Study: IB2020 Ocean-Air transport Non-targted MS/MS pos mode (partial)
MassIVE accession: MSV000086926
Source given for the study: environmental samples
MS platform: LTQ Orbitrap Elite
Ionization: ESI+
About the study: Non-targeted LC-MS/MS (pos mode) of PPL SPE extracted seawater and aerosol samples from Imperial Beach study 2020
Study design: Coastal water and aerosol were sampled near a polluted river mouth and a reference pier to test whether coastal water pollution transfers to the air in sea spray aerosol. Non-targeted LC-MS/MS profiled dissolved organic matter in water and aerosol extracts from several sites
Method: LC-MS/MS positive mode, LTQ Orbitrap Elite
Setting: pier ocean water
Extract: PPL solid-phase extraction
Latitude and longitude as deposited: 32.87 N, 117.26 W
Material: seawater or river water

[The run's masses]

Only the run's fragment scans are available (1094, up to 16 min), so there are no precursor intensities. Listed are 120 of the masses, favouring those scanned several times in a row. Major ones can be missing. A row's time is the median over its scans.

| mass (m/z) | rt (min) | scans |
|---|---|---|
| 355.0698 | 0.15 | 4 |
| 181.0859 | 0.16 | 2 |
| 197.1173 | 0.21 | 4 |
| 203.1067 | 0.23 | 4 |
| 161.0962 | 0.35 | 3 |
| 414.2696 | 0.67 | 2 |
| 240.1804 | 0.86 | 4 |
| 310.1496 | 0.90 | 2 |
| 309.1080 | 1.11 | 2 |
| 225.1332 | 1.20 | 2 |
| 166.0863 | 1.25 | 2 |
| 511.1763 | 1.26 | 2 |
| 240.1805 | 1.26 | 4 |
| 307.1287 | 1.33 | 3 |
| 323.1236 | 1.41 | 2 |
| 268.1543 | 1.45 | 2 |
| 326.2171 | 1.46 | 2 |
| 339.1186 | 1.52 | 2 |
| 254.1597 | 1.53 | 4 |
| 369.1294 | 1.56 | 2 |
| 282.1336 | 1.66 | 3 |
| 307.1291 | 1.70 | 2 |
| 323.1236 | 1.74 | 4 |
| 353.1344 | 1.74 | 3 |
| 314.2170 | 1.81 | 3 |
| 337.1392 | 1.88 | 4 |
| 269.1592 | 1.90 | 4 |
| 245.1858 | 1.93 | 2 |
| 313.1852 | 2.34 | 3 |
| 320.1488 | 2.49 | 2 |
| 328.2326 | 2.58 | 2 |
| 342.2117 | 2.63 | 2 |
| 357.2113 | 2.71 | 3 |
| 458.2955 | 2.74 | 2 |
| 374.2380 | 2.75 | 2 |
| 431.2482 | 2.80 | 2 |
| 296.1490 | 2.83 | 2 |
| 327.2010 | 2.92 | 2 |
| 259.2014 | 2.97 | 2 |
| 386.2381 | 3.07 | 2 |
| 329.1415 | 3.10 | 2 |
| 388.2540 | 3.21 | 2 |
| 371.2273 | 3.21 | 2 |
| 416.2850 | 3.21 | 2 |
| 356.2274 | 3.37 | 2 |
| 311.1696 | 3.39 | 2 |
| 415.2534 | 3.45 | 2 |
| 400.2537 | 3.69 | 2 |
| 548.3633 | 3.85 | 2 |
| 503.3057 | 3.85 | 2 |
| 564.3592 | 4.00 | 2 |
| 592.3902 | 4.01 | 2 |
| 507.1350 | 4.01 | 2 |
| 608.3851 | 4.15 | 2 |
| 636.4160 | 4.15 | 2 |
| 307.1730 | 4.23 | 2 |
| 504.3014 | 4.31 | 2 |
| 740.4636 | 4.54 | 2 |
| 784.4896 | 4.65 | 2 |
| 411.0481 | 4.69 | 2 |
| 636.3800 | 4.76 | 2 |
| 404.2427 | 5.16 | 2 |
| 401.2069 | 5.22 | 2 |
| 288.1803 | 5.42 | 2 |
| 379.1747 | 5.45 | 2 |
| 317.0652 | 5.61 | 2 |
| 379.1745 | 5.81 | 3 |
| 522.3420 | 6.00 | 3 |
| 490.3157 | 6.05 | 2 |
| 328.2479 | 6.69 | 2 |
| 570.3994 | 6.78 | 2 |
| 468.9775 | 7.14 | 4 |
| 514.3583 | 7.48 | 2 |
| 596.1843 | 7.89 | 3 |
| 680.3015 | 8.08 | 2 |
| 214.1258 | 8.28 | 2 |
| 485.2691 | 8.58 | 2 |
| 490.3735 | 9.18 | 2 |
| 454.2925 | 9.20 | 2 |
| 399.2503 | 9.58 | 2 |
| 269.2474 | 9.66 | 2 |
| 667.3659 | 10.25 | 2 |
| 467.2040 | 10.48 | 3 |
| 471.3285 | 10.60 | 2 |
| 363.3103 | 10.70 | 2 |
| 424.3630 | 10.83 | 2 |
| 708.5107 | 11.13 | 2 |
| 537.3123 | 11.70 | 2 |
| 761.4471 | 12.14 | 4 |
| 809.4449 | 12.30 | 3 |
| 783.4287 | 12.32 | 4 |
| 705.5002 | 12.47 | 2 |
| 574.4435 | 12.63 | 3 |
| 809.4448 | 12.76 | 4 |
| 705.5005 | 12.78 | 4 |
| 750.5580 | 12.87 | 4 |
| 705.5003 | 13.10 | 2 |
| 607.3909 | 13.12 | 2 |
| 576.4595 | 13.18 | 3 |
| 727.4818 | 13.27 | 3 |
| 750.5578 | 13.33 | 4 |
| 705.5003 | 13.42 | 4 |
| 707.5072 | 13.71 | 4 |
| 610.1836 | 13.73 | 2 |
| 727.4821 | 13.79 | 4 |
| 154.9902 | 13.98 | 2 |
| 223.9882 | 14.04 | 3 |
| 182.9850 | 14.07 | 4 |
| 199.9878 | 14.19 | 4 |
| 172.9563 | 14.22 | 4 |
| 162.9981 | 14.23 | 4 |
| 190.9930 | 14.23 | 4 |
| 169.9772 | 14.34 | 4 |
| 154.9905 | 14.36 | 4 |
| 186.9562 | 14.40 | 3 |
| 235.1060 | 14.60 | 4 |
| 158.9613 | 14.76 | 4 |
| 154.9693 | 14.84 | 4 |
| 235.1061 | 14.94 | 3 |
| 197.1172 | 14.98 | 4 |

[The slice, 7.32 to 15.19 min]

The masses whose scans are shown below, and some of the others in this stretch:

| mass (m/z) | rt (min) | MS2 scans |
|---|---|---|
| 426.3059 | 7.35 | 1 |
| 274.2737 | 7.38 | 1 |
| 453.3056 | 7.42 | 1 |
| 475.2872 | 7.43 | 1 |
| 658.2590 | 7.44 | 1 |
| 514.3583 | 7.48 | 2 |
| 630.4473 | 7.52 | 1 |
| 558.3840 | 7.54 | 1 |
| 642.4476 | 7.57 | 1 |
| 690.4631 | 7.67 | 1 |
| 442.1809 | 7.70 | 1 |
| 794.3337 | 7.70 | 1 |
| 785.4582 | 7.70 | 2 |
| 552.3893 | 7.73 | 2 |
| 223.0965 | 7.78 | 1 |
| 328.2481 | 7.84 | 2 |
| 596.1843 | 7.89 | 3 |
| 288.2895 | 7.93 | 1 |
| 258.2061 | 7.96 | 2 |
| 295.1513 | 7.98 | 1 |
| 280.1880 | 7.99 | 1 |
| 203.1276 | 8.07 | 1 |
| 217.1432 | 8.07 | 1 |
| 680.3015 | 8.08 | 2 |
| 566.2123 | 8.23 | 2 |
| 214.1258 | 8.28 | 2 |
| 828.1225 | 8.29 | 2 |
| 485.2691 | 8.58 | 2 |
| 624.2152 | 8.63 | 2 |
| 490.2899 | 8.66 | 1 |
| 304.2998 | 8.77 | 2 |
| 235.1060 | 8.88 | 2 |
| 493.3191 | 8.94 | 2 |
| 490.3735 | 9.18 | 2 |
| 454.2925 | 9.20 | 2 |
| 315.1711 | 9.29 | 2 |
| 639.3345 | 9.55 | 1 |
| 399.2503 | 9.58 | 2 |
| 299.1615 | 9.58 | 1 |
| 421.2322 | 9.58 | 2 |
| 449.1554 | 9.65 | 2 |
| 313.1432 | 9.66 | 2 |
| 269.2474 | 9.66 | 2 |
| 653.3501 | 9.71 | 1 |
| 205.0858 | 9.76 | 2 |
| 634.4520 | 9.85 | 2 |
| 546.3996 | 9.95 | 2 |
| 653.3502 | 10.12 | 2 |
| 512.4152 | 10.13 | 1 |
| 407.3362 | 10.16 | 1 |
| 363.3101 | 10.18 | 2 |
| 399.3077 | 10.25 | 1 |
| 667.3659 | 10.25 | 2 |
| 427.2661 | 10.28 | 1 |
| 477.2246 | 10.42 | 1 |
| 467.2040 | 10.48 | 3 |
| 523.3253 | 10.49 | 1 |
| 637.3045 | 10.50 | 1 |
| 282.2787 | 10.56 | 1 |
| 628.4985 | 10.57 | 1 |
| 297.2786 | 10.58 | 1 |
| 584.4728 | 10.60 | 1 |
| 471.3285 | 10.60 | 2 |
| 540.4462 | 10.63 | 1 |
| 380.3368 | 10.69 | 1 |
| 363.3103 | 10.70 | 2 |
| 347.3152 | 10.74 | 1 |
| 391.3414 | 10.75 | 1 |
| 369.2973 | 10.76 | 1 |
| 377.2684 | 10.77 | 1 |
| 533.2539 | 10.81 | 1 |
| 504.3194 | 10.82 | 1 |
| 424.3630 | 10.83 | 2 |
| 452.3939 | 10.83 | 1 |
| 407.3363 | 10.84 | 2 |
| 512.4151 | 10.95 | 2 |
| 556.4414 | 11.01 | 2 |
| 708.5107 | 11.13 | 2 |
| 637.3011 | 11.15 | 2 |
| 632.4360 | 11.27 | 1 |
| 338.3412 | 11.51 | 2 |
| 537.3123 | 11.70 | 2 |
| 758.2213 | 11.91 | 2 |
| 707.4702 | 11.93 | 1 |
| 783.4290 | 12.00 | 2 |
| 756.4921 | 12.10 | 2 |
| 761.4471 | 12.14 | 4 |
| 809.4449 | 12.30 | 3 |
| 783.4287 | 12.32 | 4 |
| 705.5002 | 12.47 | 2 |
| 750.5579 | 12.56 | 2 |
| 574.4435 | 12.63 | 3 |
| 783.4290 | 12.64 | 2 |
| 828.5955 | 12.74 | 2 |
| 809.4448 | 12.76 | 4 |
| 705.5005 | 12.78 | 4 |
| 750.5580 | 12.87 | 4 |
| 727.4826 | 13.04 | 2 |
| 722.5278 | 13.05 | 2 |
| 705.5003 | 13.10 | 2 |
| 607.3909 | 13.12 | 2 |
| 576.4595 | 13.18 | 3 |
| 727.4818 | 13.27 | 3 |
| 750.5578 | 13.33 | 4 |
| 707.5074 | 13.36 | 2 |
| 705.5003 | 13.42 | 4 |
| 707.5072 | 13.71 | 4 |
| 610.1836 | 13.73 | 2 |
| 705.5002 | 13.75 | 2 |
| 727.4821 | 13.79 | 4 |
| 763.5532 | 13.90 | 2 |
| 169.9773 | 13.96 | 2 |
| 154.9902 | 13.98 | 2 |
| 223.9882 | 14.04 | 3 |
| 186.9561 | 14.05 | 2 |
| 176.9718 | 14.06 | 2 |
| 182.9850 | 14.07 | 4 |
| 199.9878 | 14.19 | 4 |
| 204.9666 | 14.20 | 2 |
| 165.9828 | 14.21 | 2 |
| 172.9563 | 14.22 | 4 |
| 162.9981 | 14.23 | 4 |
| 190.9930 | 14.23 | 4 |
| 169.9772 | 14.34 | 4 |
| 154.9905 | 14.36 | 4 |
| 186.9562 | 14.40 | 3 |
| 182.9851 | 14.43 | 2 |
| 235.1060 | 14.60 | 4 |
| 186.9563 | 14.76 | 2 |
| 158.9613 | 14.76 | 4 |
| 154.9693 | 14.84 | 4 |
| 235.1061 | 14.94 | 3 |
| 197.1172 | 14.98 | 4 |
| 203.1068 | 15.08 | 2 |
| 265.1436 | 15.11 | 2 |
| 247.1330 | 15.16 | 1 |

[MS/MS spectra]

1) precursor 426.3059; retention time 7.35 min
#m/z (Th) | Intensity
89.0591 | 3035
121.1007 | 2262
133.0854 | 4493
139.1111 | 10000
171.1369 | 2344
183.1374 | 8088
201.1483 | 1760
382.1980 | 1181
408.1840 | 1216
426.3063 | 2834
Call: C20H44NO8+; most likely C20H40O8 as [M+NH4]+. No structure assigned.
Candidates for C20H40O8 [M+NH4]+, with the chance of each:
COC(=O)CCCCCCCCOCCOCCOCCOCCOCCO (in silico): 0.13
none of these: 0.87
Annotated peaks:
426.3063 precursor
201.1483 C11H21O3+
183.1374 C11H19O2+
171.1369 C10H19O2+
139.1111 C9H15O+
133.0854 C6H13O3+
121.1007 C9H13+
89.0591 C4H9O2+

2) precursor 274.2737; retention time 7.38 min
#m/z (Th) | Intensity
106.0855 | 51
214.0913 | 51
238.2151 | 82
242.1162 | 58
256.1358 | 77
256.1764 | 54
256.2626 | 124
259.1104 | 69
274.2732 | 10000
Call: The ion is C16H36NO2+.

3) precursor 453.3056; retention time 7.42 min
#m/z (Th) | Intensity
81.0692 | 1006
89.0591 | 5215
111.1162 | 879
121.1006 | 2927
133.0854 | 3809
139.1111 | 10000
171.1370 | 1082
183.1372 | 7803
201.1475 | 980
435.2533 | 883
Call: C22H45O9+; most likely C22H44O9 as [M+H]+. No structure assigned.
Annotated peaks:
201.1475 C11H21O3+
183.1372 C11H19O2+
171.1370 C10H19O2+
139.1111 C9H15O+
133.0854 C6H13O3+
121.1006 C9H13+
111.1162 C8H15+
89.0591 C4H9O2+
81.0692 C6H9+

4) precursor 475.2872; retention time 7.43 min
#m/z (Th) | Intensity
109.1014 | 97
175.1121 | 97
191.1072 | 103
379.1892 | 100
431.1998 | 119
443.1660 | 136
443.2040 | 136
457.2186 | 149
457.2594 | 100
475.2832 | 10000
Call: Elutes with scan 3, and the two masses fit one molecule, C22H44O9, as [M+H]+ there and [M+Na]+ here. That would make the ion C22H44NaO9+.
Annotated peaks:
475.2832 precursor
109.1014 C8H13+

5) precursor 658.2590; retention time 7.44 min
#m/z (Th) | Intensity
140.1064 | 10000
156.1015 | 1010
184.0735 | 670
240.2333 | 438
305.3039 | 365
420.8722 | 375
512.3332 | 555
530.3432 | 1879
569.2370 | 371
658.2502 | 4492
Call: Low-mass fragments fit 156.1015 C8H14NO2+, 140.1064 C8H14NO+. No confident formula. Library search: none.

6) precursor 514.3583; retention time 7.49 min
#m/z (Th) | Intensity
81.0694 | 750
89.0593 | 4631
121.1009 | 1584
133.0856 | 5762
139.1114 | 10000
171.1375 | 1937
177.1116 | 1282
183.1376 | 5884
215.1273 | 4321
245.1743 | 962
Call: Best ion formula, uncertain: C24H52NO10+.
Annotated peaks:
245.1743 C13H25O4+
215.1273 C11H19O4+
183.1376 C11H19O2+
177.1116 C8H17O4+
171.1375 C10H19O2+
139.1114 C9H15O+
133.0856 C6H13O3+
121.1009 C9H13+
89.0593 C4H9O2+
81.0694 C6H9+

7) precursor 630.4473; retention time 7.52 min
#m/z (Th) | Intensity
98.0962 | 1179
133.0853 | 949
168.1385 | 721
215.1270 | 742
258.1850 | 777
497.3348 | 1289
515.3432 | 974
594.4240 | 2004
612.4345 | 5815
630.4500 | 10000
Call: Losses from the precursor: H2O to 612.4345, 2 H2O to 594.4240. Low-mass fragments fit 133.0853 C6H13O3+, 98.0962 C6H12N+. No confident formula. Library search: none.

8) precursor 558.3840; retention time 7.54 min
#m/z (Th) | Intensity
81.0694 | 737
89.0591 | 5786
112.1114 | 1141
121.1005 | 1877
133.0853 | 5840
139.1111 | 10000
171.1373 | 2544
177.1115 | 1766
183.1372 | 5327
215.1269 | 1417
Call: C26H56NO11+; most likely C26H52O11 as [M+NH4]+. No structure assigned. Likely class: Fatty Acyls.
Candidates for C26H52O11 [M+NH4]+, with the chance of each:
COC(=O)CCCCCCCCOCCOCCOCCOCCOCCOCCOCCOCCO (in silico): 0.14
none of these: 0.86
Annotated peaks:
215.1269 C11H19O4+
183.1372 C11H19O2+
177.1115 C8H17O4+
171.1373 C10H19O2+
139.1111 C9H15O+
133.0853 C6H13O3+
121.1005 C9H13+
89.0591 C4H9O2+
81.0694 C6H9+

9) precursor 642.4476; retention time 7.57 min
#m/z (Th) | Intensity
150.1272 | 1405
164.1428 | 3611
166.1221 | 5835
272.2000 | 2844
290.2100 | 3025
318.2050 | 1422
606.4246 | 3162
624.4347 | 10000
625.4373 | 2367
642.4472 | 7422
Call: C37H60N3O6+; most likely C37H59N3O6 as [M+H]+. No structure assigned.
Annotated peaks:
642.4472 precursor
624.4347 C37H58N3O5+ (loss of H2O)
606.4246 C37H56N3O4+ (loss of 2 H2O)
318.2050 C19H28NO3+
290.2100 C18H28NO2+
272.2000 C18H26NO+
166.1221 C10H16NO+
164.1428 C11H18N+
150.1272 C10H16N+

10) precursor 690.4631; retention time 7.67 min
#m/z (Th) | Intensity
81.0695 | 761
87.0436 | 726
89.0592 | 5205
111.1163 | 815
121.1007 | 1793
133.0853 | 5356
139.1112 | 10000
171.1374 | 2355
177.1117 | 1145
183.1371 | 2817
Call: C32H68NO14+; most likely C32H64O14 as [M+NH4]+. No structure assigned. Likely class: Fatty Acyls.
Annotated peaks:
183.1371 C11H19O2+
177.1117 C8H17O4+
171.1374 C10H19O2+
139.1112 C9H15O+
133.0853 C6H13O3+
121.1007 C9H13+
111.1163 C8H15+
89.0592 C4H9O2+
87.0436 C4H7O2+
81.0695 C6H9+

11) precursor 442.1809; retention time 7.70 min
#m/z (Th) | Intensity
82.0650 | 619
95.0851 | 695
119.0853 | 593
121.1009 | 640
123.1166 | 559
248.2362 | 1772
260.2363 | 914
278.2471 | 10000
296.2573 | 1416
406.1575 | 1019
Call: Losses from the precursor: 2 H2O to 406.1575. Low-mass fragments fit 123.1166 C9H15+, 121.1009 C9H13+, 119.0853 C9H11+, 95.0851 C7H11+, 82.0650 C5H8N+. Ranked ion formulas (unconfirmed): C21H33NO5PS+, score 0.12. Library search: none.

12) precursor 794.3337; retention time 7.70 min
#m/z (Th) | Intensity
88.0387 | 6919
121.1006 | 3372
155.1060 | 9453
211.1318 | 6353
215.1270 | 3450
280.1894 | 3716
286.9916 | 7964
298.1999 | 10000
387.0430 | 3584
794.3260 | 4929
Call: Low-mass fragments fit 155.1060 C9H15O2+, 121.1006 C9H13+, 88.0387 C3H6NO2+. No confident formula. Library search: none.

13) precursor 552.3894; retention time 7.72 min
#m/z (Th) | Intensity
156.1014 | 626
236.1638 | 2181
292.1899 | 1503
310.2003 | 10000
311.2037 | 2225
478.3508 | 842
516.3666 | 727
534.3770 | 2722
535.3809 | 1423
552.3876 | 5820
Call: Best ion formula, uncertain: C31H54NO7+.
Annotated peaks:
552.3876 precursor
534.3770 C31H52NO6+ (loss of H2O)
516.3666 C31H50NO5+ (loss of 2 H2O)
478.3508 C28H48NO5+ (loss of C3H6O2)
310.2003 C17H28NO4+
292.1899 C17H26NO3+
236.1638 C14H22NO2+
156.1014 C8H14NO2+

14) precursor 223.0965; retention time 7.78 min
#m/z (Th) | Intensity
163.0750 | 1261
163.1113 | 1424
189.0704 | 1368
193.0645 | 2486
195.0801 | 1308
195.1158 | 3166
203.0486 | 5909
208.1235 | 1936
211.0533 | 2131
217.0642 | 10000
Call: The ion is C12H15O4+. This scan alone may not settle the call.

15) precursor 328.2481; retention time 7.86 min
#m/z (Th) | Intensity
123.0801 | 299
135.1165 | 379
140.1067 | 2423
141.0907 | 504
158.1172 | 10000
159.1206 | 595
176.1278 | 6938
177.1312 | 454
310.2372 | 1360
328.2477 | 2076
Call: Level 2: C18H33NO4 | [M+H]+ | CC(C)CC1NC(=O)CCCCCCCC(C)OC(=O)CC1O.
Annotated peaks:
328.2477 precursor
310.2372 C18H32NO3+ (loss of H2O)
176.1278 C8H18NO3+ (loss of C10H16O)
158.1172 C8H16NO2+ (loss of C10H18O2)
140.1067 C8H14NO+ (loss of C10H20O3)
135.1165 C10H15+ (loss of C8H19NO4)
123.0801 C8H11O+

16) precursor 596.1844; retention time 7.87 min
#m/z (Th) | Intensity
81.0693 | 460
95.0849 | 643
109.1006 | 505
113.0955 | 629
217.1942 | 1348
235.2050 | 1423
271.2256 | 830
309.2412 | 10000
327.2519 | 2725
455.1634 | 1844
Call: Losses from the precursor: C2H8NO4P to 455.1634. Low-mass fragments fit 113.0955 C7H13O+, 109.1006 C8H13+, 95.0849 C7H11+. Ranked ion formulas (unconfirmed): C22H35N3O14P+, score 0.08. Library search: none.

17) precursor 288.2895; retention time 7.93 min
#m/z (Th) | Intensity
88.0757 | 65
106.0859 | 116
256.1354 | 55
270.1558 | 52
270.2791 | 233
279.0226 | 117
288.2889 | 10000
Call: The ion is C17H38NO2+.

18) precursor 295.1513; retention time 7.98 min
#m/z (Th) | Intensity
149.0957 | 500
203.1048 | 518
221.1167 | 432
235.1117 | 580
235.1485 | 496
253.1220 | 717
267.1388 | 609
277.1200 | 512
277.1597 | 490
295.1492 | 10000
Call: Best ion formula, uncertain: C14H24NaO5+. This spectrum alone may not be enough to confirm it.

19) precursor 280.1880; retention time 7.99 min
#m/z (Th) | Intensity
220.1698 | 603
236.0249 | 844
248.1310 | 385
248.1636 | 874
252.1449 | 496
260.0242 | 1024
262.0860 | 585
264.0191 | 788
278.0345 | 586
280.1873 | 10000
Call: Best ion formula, uncertain: C14H27NNaO3+. Another ion of the same compound would help confirm this.

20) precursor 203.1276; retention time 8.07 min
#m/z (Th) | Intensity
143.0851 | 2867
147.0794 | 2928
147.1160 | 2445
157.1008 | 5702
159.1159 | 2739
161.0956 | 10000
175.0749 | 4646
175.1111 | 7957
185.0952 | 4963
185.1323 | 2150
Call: Best ion formula, uncertain: C10H19O4+. Possibly formed in the source.

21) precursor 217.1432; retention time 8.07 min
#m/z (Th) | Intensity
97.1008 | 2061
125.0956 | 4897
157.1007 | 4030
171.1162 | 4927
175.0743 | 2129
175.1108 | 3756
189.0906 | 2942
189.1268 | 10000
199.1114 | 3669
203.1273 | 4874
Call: C11H21O4+; most likely C11H20O4 as [M+H]+. No structure assigned.

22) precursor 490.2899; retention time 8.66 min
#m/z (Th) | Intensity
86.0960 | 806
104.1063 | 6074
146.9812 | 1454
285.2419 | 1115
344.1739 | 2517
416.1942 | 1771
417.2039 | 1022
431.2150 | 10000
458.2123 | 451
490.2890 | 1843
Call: Probably LPC 14:0, C22H46NO7P, as [M+Na]+. Another ion of the same compound would help confirm this.
Annotated peaks:
490.2890 precursor
431.2150 C19H37NaO7P+ (loss of C3H9N)
285.2419 C17H33O3+
146.9812 C2H5NaO4P+
104.1063 C5H14NO+
86.0960 C5H12N+

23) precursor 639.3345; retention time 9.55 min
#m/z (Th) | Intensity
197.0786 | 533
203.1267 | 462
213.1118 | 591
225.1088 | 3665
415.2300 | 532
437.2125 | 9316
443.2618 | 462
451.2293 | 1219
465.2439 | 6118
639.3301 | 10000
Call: C31H52NaO12+; most likely C31H52O12 as [M+Na]+. No structure assigned.
Annotated peaks:
639.3301 precursor
465.2439 C23H38NaO8+ (loss of C8H14O4)
443.2618 C23H39O8+ (loss of C8H13NaO4)
437.2125 C21H34NaO8+
415.2300 C21H35O8+
225.1088 C10H18NaO4+
213.1118 C11H17O4+
203.1267 C10H19O4+

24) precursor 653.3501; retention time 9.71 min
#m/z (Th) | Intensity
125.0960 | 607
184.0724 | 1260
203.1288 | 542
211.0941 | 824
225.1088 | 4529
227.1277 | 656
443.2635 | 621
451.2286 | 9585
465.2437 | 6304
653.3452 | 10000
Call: C32H54NaO12+; most likely C32H54O12 as [M+Na]+. No structure assigned.
Annotated peaks:
653.3452 precursor
465.2437 C23H38NaO8+ (loss of C9H16O4)
451.2286 C22H36NaO8+
227.1277 C12H19O4+
225.1088 C10H18NaO4+
125.0960 C8H13O+

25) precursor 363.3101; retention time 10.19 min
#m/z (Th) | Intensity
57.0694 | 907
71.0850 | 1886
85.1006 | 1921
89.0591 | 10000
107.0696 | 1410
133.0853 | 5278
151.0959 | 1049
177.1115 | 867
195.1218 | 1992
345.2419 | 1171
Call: [M+H]+ of C20H42O5; a weak lead is 3,6,9,12-Tetraoxatetracosan-1-ol, CCCCCCCCCCCCOCCOCCOCCOCCO or something close to it. Likely class: Organooxygen compounds.
Annotated peaks:
195.1218 C8H19O5+ (loss of C12H24)
151.0959 C6H15O4+
107.0696 C4H11O3+
85.1006 C6H13+
71.0850 C5H11+
57.0694 C4H9+

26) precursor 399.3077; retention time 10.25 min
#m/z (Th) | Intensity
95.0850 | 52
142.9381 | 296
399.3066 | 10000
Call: The ion is C21H44NaO5+. Another ion of the same compound would help confirm this.

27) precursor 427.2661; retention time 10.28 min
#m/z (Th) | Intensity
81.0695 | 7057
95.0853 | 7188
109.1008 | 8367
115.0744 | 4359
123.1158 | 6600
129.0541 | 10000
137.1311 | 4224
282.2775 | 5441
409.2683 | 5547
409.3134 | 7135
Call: Low-mass fragments fit 129.0541 C6H9O3+, 115.0744 C6H11O2+, 109.1008 C8H13+, 95.0853 C7H11+, 81.0695 C6H9+. Ranked ion formulas (unconfirmed): C21H40NaO7+, score 0.10. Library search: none.

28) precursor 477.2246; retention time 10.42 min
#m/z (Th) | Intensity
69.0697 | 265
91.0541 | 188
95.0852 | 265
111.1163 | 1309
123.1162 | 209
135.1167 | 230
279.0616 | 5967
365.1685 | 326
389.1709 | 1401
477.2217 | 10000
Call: [M+Na]+ of C27H34O6; a weak lead is CC(C)C(=O)OCC(C)(C)C(OC(=O)c1ccccc1C(=O)OCc1ccccc1)C(C)C or something close to it. Likely class: Benzene and substituted derivatives.
Annotated peaks:
477.2217 precursor
389.1709 C23H26NaO4+ (loss of C4H8O2)
279.0616 C15H12NaO4+ (loss of C12H22O2)
111.1163 C8H15+
95.0852 C7H11+
69.0697 C5H9+

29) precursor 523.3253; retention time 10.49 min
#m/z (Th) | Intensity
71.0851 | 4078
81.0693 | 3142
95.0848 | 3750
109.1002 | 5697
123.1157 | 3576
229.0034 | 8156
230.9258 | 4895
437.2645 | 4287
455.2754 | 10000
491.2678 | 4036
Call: Low-mass fragments fit 95.0848 C7H11+, 81.0693 C6H9+, 71.0851 C5H11+. No confident formula. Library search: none.

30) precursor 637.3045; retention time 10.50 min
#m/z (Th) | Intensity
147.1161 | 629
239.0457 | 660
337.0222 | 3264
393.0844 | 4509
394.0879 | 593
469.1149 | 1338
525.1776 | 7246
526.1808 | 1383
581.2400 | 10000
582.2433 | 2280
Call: Best ion formula, uncertain: C33H51O8P2+.
Candidates for C33H50O8P2 [M+H]+, with the chance of each:
CC(C)(C)c1ccc(OP2(=O)OCC3(CO2)COP(=O)(Oc2ccc(C(C)(C)C)cc2C(C)(C)C)OC3)c(C(C)(C)C)c1: 0.47
none of these: 0.53
Annotated peaks:
581.2400 C29H43O8P2+ (loss of C4H8)
525.1776 C25H35O8P2+ (loss of C8H16)
469.1149 C21H27O8P2+ (loss of C12H24)
393.0844 C15H23O8P2+
337.0222 C11H15O8P2+
239.0457 C11H12O4P+
147.1161 C11H15+

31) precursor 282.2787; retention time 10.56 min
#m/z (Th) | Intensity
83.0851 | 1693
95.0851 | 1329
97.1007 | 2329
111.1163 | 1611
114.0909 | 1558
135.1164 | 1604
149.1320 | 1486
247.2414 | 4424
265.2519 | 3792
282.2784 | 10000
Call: Tentatively the lipid FA 18:1 amide (C18H35NO, [M+H]+).
Annotated peaks:
282.2784 precursor
265.2519 C18H33O+ (loss of NH3)
247.2414 C18H31+ (loss of H2O + NH3)
149.1320 C11H17+
135.1164 C10H15+
114.0909 C6H12NO+ (loss of C12H24)
111.1163 C8H15+ (loss of C10H21NO)
97.1007 C7H13+ (loss of C11H23NO)
95.0851 C7H11+ (loss of C11H25NO)
83.0851 C6H11+ (loss of C12H25NO)

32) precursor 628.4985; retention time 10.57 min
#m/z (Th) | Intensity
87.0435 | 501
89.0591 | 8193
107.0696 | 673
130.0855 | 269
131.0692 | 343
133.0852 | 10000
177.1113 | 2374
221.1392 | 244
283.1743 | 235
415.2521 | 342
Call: [M+NH4]+ of C32H66O10; a weak lead is CCCCCCCCCCCCCCOCCOCCOCCOCCOCCOCCOCCOCCOCCO or something close to it. Likely class: Organooxygen compounds.
Annotated peaks:
177.1113 C8H17O4+
133.0852 C6H13O3+
107.0696 C4H11O3+
89.0591 C4H9O2+
87.0435 C4H7O2+

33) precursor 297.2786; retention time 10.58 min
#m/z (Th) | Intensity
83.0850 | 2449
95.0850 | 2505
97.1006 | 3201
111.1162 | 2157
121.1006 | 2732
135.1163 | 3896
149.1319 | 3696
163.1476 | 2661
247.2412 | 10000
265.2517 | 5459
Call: C19H37O2+; most likely C19H36O2 as [M+H]+. No structure assigned. Likely class: Fatty Acyls.
Annotated peaks:
265.2517 C18H33O+ (loss of CH4O)
247.2412 C18H31+
163.1476 C12H19+
149.1319 C11H17+
135.1163 C10H15+
121.1006 C9H13+
111.1162 C8H15+ (loss of C11H22O2)
97.1006 C7H13+
95.0850 C7H11+
83.0850 C6H11+

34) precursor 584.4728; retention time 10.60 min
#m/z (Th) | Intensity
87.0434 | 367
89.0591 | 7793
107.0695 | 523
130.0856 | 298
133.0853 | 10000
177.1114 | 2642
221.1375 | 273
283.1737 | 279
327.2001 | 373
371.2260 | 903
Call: [M+NH4]+ of C30H62O9; a weak lead is CCCCCCCCCCCCCCOCCOCCOCCOCCOCCOCCOCCOCCO or something close to it. Likely class: Organooxygen compounds.
Annotated peaks:
371.2260 C16H35O9+
177.1114 C8H17O4+
133.0853 C6H13O3+
107.0695 C4H11O3+
89.0591 C4H9O2+

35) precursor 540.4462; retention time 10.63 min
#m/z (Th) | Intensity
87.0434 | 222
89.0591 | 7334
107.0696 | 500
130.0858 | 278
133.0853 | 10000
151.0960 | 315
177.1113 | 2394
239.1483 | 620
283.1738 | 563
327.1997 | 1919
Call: [M+NH4]+ of C28H58O8; a weak lead is CCCCCCCCCCCCCCOCCOCCOCCOCCOCCOCCOCCO or something close to it. Likely class: Organooxygen compounds.
Annotated peaks:
327.1997 C14H31O8+
283.1738 C12H27O7+
239.1483 C10H23O6+
107.0696 C4H11O3+

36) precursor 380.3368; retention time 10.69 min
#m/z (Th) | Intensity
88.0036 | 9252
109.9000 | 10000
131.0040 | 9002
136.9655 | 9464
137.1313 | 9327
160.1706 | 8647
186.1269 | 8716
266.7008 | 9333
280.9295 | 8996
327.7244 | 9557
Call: The ion is C20H46NO5+. This scan alone may not settle the call.

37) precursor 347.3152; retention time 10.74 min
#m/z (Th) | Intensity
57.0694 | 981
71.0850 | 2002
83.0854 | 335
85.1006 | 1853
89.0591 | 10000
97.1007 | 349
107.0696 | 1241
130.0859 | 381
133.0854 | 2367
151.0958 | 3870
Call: [M+H]+ of C20H42O4; probably 2-[2-(2-tetradecoxyethoxy)ethoxy]ethanol, CCCCCCCCCCCCCCOCCOCCOCCO or a near isomer. Likely class: Organooxygen compounds.
Annotated peaks:
151.0958 C6H15O4+ (loss of C14H28)
107.0696 C4H11O3+
85.1006 C6H13+
71.0850 C5H11+
57.0694 C4H9+

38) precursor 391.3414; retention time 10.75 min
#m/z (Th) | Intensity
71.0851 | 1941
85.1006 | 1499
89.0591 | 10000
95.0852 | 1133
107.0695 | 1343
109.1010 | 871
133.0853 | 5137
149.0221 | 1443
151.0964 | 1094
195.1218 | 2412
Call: [M+H]+ of C22H46O5; a weak lead is 2-[2-[2-(2-tetradecoxyethoxy)ethoxy]ethoxy]ethanol, CCCCCCCCCCCCCCOCCOCCOCCOCCO or something close to it. Likely class: Organooxygen compounds.
Annotated peaks:
195.1218 C8H19O5+ (loss of C14H28)
151.0964 C6H15O4+
109.1010 C8H13+
107.0695 C4H11O3+
95.0852 C7H11+
85.1006 C6H13+
71.0851 C5H11+

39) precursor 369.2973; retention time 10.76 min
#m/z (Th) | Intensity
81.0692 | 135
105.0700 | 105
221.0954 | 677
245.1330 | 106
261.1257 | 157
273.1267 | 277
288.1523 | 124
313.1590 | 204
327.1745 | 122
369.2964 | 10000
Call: Comes out with scan 37, and the two masses fit one molecule, C20H42O4, as [M+H]+ there and [M+Na]+ here. The ion is then C20H42NaO4+.

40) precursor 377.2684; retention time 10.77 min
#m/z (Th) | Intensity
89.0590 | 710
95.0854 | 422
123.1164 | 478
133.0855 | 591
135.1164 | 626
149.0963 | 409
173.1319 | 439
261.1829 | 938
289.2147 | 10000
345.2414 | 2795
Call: C23H37O4+; most likely C23H36O4 as [M+H]+. No structure assigned.
Annotated peaks:
345.2414 C22H33O3+ (loss of CH4O)
289.2147 C19H29O2+ (loss of C4H8O2)
261.1829 C17H25O2+ (loss of C6H12O2)
173.1319 C13H17+
149.0963 C10H13O+
135.1164 C10H15+
123.1164 C9H15+
95.0854 C7H11+

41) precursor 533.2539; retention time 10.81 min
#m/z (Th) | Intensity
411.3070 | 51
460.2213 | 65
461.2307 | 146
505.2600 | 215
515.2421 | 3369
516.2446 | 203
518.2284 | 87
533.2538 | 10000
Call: C33H33N4O3+; most likely C33H32N4O3 as [M+H]+. No structure assigned. Likely class: Tetrapyrroles and derivatives.
Annotated peaks:
533.2538 precursor
515.2421 C33H31N4O2+ (loss of H2O)
461.2307 C30H29N4O+ (loss of C3H4O2)

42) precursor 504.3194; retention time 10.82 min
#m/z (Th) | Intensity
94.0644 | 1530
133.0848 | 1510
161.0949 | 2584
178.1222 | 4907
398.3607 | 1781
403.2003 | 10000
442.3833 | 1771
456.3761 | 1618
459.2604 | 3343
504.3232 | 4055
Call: Likely siloxane background ion. This scan alone may not settle the call.

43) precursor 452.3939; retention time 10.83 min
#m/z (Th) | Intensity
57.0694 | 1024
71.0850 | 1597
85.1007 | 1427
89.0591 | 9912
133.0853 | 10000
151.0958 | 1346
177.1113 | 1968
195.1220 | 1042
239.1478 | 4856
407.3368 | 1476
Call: [M+NH4]+ of C24H50O6; probably CCCCCCCCCCCCCCOCCOCCOCCOCCOCCO or a near isomer. Likely class: Organooxygen compounds.
Annotated peaks:
239.1478 C10H23O6+
195.1220 C8H19O5+
151.0958 C6H15O4+
85.1007 C6H13+
71.0850 C5H11+
57.0694 C4H9+

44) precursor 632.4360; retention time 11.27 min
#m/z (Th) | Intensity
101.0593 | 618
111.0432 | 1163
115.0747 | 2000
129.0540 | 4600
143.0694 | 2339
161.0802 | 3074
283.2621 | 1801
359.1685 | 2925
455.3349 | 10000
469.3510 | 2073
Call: [M+NH4]+ of C33H58O10; a weak lead is CCCCCCCCCCCCCCCC(=O)OCC(COC(=O)CCCCC(=O)OC)OC(=O)CCCCC(=O)OC or something close to it. Likely class: Glycerolipids.
Candidates for C33H58O10 [M+NH4]+, with the chance of each:
CCCCCCCCCCCCCCCC(=O)OCC(COC(=O)CCCCC(=O)OC)OC(=O)CCCCC(=O)OC: 0.12
C=C(CCCCCCCCCCCCCC)OOCC(COC(=O)CCCCC(=O)OC)OC(=O)CCCCC(=O)OC: 0.07
none of these: 0.81
Annotated peaks:
469.3510 C27H49O6+ (loss of C6H13NO4)
455.3349 C26H47O6+ (loss of C7H15NO4)
359.1685 C17H27O8+
283.2621 C18H35O2+
161.0802 C7H13O4+
143.0694 C7H11O3+
129.0540 C6H9O3+
115.0747 C6H11O2+
111.0432 C6H7O2+
101.0593 C5H9O2+

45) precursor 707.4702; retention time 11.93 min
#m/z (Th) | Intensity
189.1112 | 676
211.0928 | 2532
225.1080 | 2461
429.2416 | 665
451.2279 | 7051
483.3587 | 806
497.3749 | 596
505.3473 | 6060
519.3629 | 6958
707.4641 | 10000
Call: Best ion formula, uncertain: C38H68NaO10+.
Annotated peaks:
707.4641 precursor
519.3629 C29H52NaO6+ (loss of C9H16O4)
505.3473 C28H50NaO6+
451.2279 C22H36NaO8+
225.1080 C10H18NaO4+
211.0928 C9H16NaO4+
189.1112 C9H17O4+

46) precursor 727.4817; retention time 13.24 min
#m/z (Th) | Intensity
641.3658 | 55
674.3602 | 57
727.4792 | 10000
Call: Best ion formula, uncertain: C45H69NaO4P+. Another ion of the same compound would help confirm this.

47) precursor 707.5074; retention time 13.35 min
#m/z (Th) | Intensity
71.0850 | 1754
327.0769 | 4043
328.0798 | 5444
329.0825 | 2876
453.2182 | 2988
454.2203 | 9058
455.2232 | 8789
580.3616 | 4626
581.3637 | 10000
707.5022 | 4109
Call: Best ion formula, uncertain: C45H70O4P+. The selected precursor is its M+2 isotope peak.

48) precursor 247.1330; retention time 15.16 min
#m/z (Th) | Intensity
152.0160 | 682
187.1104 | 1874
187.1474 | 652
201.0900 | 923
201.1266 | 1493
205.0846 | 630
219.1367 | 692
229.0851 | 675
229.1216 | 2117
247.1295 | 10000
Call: Losses from the precursor: H2O to 229.1216, CH2O2 to 201.1266, C2H6O to 201.0900, C2H4O2 to 187.1104. Ranked ion formulas (unconfirmed): C15H19O3+, score 0.90. Assuming C15H19O3+: assigned product ions: 229.1216 C15H17O2+, 219.1367 C14H19O2+, 205.0846 C12H13O3+, 201.1266 C14H17O+, 201.0900 C13H13O2+, 187.1104 C13H15O+. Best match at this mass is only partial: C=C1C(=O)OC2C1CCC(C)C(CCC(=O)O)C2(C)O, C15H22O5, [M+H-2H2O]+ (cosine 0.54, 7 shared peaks).

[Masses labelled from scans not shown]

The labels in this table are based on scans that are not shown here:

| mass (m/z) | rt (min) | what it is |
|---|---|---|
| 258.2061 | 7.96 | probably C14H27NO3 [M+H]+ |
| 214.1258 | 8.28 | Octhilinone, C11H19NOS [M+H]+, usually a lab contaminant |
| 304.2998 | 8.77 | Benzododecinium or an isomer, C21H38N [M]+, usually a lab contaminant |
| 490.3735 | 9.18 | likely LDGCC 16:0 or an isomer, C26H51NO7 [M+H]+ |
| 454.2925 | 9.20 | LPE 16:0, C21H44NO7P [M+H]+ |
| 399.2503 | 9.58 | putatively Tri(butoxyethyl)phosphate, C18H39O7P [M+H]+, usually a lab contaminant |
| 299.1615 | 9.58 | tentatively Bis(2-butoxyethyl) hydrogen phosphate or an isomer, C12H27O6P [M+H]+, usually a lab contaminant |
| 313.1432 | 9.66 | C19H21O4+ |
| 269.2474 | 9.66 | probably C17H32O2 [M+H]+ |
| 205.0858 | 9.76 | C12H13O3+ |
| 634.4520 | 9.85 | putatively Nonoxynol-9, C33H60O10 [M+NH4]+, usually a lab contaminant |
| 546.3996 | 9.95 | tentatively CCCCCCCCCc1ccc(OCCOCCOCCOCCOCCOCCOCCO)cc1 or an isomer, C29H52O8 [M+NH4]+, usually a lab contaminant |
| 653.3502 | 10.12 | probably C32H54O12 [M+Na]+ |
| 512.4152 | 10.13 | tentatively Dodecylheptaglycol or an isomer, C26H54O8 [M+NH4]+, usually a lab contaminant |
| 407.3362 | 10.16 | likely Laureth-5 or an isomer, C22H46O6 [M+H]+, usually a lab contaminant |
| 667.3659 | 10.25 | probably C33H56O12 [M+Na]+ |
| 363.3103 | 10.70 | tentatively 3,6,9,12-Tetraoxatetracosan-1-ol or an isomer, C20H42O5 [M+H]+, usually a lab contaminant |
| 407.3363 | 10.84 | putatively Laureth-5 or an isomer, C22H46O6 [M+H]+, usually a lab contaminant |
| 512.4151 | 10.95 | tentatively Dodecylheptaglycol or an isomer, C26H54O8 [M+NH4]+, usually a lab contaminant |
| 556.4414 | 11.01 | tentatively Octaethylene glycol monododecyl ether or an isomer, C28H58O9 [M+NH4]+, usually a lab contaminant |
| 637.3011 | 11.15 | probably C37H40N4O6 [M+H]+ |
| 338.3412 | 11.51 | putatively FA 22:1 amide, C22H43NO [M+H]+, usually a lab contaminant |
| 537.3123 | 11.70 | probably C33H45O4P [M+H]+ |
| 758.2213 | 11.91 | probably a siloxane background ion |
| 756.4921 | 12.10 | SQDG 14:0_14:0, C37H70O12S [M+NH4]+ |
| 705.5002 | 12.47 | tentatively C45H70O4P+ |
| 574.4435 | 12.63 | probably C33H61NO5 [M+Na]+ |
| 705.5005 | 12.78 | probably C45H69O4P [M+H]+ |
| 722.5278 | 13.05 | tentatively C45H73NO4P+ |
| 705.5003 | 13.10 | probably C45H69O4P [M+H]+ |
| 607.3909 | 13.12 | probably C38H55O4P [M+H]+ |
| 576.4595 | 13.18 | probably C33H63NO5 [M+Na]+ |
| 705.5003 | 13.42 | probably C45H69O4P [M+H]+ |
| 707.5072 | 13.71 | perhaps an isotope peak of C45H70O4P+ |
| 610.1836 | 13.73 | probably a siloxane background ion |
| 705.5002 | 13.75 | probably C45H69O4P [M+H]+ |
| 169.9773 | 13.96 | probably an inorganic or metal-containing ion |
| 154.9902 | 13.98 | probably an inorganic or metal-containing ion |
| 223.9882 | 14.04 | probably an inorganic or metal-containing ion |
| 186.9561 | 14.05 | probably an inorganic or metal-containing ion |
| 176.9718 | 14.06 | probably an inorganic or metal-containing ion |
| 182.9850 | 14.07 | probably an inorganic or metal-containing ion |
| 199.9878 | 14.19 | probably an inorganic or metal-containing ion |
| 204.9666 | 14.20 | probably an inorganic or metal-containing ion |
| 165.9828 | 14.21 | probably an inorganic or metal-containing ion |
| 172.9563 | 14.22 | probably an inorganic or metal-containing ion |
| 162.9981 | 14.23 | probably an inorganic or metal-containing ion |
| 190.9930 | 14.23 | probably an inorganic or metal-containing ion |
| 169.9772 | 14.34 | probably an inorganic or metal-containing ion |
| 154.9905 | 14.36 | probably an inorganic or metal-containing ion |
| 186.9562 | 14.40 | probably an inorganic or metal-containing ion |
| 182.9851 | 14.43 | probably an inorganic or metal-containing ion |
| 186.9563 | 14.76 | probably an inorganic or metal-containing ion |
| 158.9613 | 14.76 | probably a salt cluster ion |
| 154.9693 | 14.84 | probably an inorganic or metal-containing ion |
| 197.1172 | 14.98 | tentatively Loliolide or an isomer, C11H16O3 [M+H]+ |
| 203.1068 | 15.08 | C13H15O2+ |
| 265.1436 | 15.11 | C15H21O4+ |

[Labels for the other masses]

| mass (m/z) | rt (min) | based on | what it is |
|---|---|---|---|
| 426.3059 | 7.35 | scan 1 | probably C20H40O8 [M+NH4]+ |
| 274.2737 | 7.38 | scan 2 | probably C16H36NO2+ |
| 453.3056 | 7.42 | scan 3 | probably C22H44O9 [M+H]+ |
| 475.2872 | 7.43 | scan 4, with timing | probably [M+Na]+ of the molecule that gives 453.3056 (C22H44O9) |
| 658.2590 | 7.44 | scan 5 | unassigned |
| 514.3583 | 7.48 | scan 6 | tentatively C24H52NO10+ |
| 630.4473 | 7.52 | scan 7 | unassigned |
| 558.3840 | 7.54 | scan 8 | probably C26H52O11 [M+NH4]+ |
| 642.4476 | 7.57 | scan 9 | probably C37H59N3O6 [M+H]+ |
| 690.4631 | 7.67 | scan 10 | probably C32H64O14 [M+NH4]+ |
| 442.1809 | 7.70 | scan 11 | unassigned |
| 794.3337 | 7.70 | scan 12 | unassigned |
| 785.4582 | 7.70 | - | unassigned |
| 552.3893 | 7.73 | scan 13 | tentatively C31H54NO7+ |
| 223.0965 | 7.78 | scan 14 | probably C12H15O4+ |
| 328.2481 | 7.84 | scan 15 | putatively CC(C)CC1NC(=O)CCCCCCCC(C)OC(=O)CC1O, C18H33NO4 [M+H]+ |
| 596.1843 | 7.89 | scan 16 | unassigned |
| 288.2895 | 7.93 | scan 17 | probably C17H38NO2+ |
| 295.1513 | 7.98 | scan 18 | tentatively C14H24NaO5+ |
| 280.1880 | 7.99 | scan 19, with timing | probably [M+Na]+ of the molecule that gives 258.2061 (C14H27NO3) |
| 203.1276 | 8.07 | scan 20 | tentatively C10H19O4+ |
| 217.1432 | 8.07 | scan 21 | probably C11H20O4 [M+H]+ |
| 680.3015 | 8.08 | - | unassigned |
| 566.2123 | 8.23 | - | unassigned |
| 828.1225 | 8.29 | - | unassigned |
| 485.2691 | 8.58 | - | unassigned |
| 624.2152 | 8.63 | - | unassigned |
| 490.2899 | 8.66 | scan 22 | likely LPC 14:0, C22H46NO7P [M+Na]+ |
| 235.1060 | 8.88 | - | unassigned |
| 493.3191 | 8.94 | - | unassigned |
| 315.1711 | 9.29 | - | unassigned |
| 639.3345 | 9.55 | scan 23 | probably C31H52O12 [M+Na]+ |
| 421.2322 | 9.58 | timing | probably [M+Na]+ of the molecule that gives 399.2503 (putatively Tri(butoxyethyl)phosphate), usually a lab contaminant |
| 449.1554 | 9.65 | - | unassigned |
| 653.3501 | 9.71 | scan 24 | probably C32H54O12 [M+Na]+ |
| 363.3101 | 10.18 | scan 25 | tentatively 3,6,9,12-Tetraoxatetracosan-1-ol or an isomer, C20H42O5 [M+H]+, usually a lab contaminant |
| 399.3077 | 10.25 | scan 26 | probably C21H44NaO5+ |
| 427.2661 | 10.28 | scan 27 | unassigned |
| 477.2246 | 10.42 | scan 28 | tentatively CC(C)C(=O)OCC(C)(C)C(OC(=O)c1ccccc1C(=O)OCc1ccccc1)C(C)C or an isomer, C27H34O6 [M+Na]+, usually a lab contaminant |
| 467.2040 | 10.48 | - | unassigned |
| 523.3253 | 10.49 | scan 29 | unassigned |
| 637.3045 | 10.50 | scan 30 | tentatively C33H51O8P2+ |
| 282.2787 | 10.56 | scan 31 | tentatively FA 18:1 amide, C18H35NO [M+H]+, usually a lab contaminant |
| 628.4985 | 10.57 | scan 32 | tentatively CCCCCCCCCCCCCCOCCOCCOCCOCCOCCOCCOCCOCCOCCO or an isomer, C32H66O10 [M+NH4]+, usually a lab contaminant |
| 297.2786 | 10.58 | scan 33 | probably C19H36O2 [M+H]+ |
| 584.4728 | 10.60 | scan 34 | tentatively CCCCCCCCCCCCCCOCCOCCOCCOCCOCCOCCOCCOCCO or an isomer, C30H62O9 [M+NH4]+, usually a lab contaminant |
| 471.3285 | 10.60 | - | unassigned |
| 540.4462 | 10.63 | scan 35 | tentatively CCCCCCCCCCCCCCOCCOCCOCCOCCOCCOCCOCCO or an isomer, C28H58O8 [M+NH4]+, usually a lab contaminant |
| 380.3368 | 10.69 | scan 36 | probably C20H46NO5+, in a PEG-type series, so probably a contaminant |
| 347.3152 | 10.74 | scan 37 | likely 2-[2-(2-tetradecoxyethoxy)ethoxy]ethanol or an isomer, C20H42O4 [M+H]+, usually a lab contaminant |
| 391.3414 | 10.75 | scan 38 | tentatively 2-[2-[2-(2-tetradecoxyethoxy)ethoxy]ethoxy]ethanol or an isomer, C22H46O5 [M+H]+, usually a lab contaminant |
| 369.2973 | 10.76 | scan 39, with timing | probably [M+Na]+ of the molecule that gives 347.3152 (likely 2-[2-(2-tetradecoxyethoxy)ethoxy]ethanol or an isomer), usually a lab contaminant |
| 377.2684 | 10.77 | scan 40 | probably C23H36O4 [M+H]+ |
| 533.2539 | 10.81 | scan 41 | probably C33H32N4O3 [M+H]+ |
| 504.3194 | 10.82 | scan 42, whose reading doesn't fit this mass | unassigned |
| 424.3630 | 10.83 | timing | probably [M+NH4]+ of the molecule that gives 407.3363 (putatively Laureth-5 or an isomer), usually a lab contaminant |
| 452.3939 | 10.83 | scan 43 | likely CCCCCCCCCCCCCCOCCOCCOCCOCCOCCO or an isomer, C24H50O6 [M+NH4]+, usually a lab contaminant |
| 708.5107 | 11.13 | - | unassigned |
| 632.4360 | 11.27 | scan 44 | tentatively CCCCCCCCCCCCCCCC(=O)OCC(COC(=O)CCCCC(=O)OC)OC(=O)CCCCC(=O)OC or an isomer, C33H58O10 [M+NH4]+ |
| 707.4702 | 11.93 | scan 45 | tentatively C38H68NaO10+ |
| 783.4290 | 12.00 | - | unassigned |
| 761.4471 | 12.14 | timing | probably [M+Na]+ of the molecule that gives 756.4921 (SQDG 14:0_14:0) |
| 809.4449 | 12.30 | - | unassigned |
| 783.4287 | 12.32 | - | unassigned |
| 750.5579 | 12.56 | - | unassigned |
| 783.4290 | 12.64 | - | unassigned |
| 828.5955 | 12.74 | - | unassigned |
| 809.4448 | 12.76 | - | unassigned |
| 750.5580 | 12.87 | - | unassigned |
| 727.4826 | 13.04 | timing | probably [M+Na]+ of the molecule that gives 705.5003 (C45H69O4P) |
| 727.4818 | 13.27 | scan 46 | tentatively C45H69NaO4P+ |
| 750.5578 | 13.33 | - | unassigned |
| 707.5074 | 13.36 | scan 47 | perhaps an isotope peak of C45H70O4P+ |
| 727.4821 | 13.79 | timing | probably [M+Na]+ of the molecule that gives 705.5002 (C45H69O4P) |
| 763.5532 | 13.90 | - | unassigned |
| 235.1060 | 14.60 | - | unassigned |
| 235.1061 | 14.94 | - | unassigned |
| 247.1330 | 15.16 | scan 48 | unassigned |

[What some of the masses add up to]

- At 7.42 min, 2 masses probably come from one molecule, C22H44O9: 453.3056 [M+H]+ and 475.2872 [M+Na]+.
- At 7.96 min, 2 masses probably come from one molecule, C14H27NO3: 258.2061 [M+H]+ and 280.1880 [M+Na]+.
- At 9.58 min, 2 masses probably come from one molecule, putatively Tri(butoxyethyl)phosphate (C18H39O7P), usually a lab contaminant: 399.2503 [M+H]+ and 421.2322 [M+Na]+.
- At 10.74 min, 2 masses probably come from one molecule, likely 2-[2-(2-tetradecoxyethoxy)ethoxy]ethanol or an isomer (C20H42O4), usually a lab contaminant: 347.3152 [M+H]+ and 369.2973 [M+Na]+.
- At 10.84 min, 2 masses probably come from one molecule, putatively Laureth-5 or an isomer (C22H46O6), usually a lab contaminant: 407.3363 [M+H]+ and 424.3630 [M+NH4]+.
- At 12.10 min, 2 masses probably come from one molecule, SQDG 14:0_14:0 (C37H70O12S): 756.4921 [M+NH4]+ and 761.4471 [M+Na]+.
- At 13.10 min, 2 masses probably come from one molecule, C45H69O4P: 705.5003 [M+H]+ and 727.4826 [M+Na]+.
- At 13.75 min, 2 masses probably come from one molecule, C45H69O4P: 705.5002 [M+H]+ and 727.4821 [M+Na]+.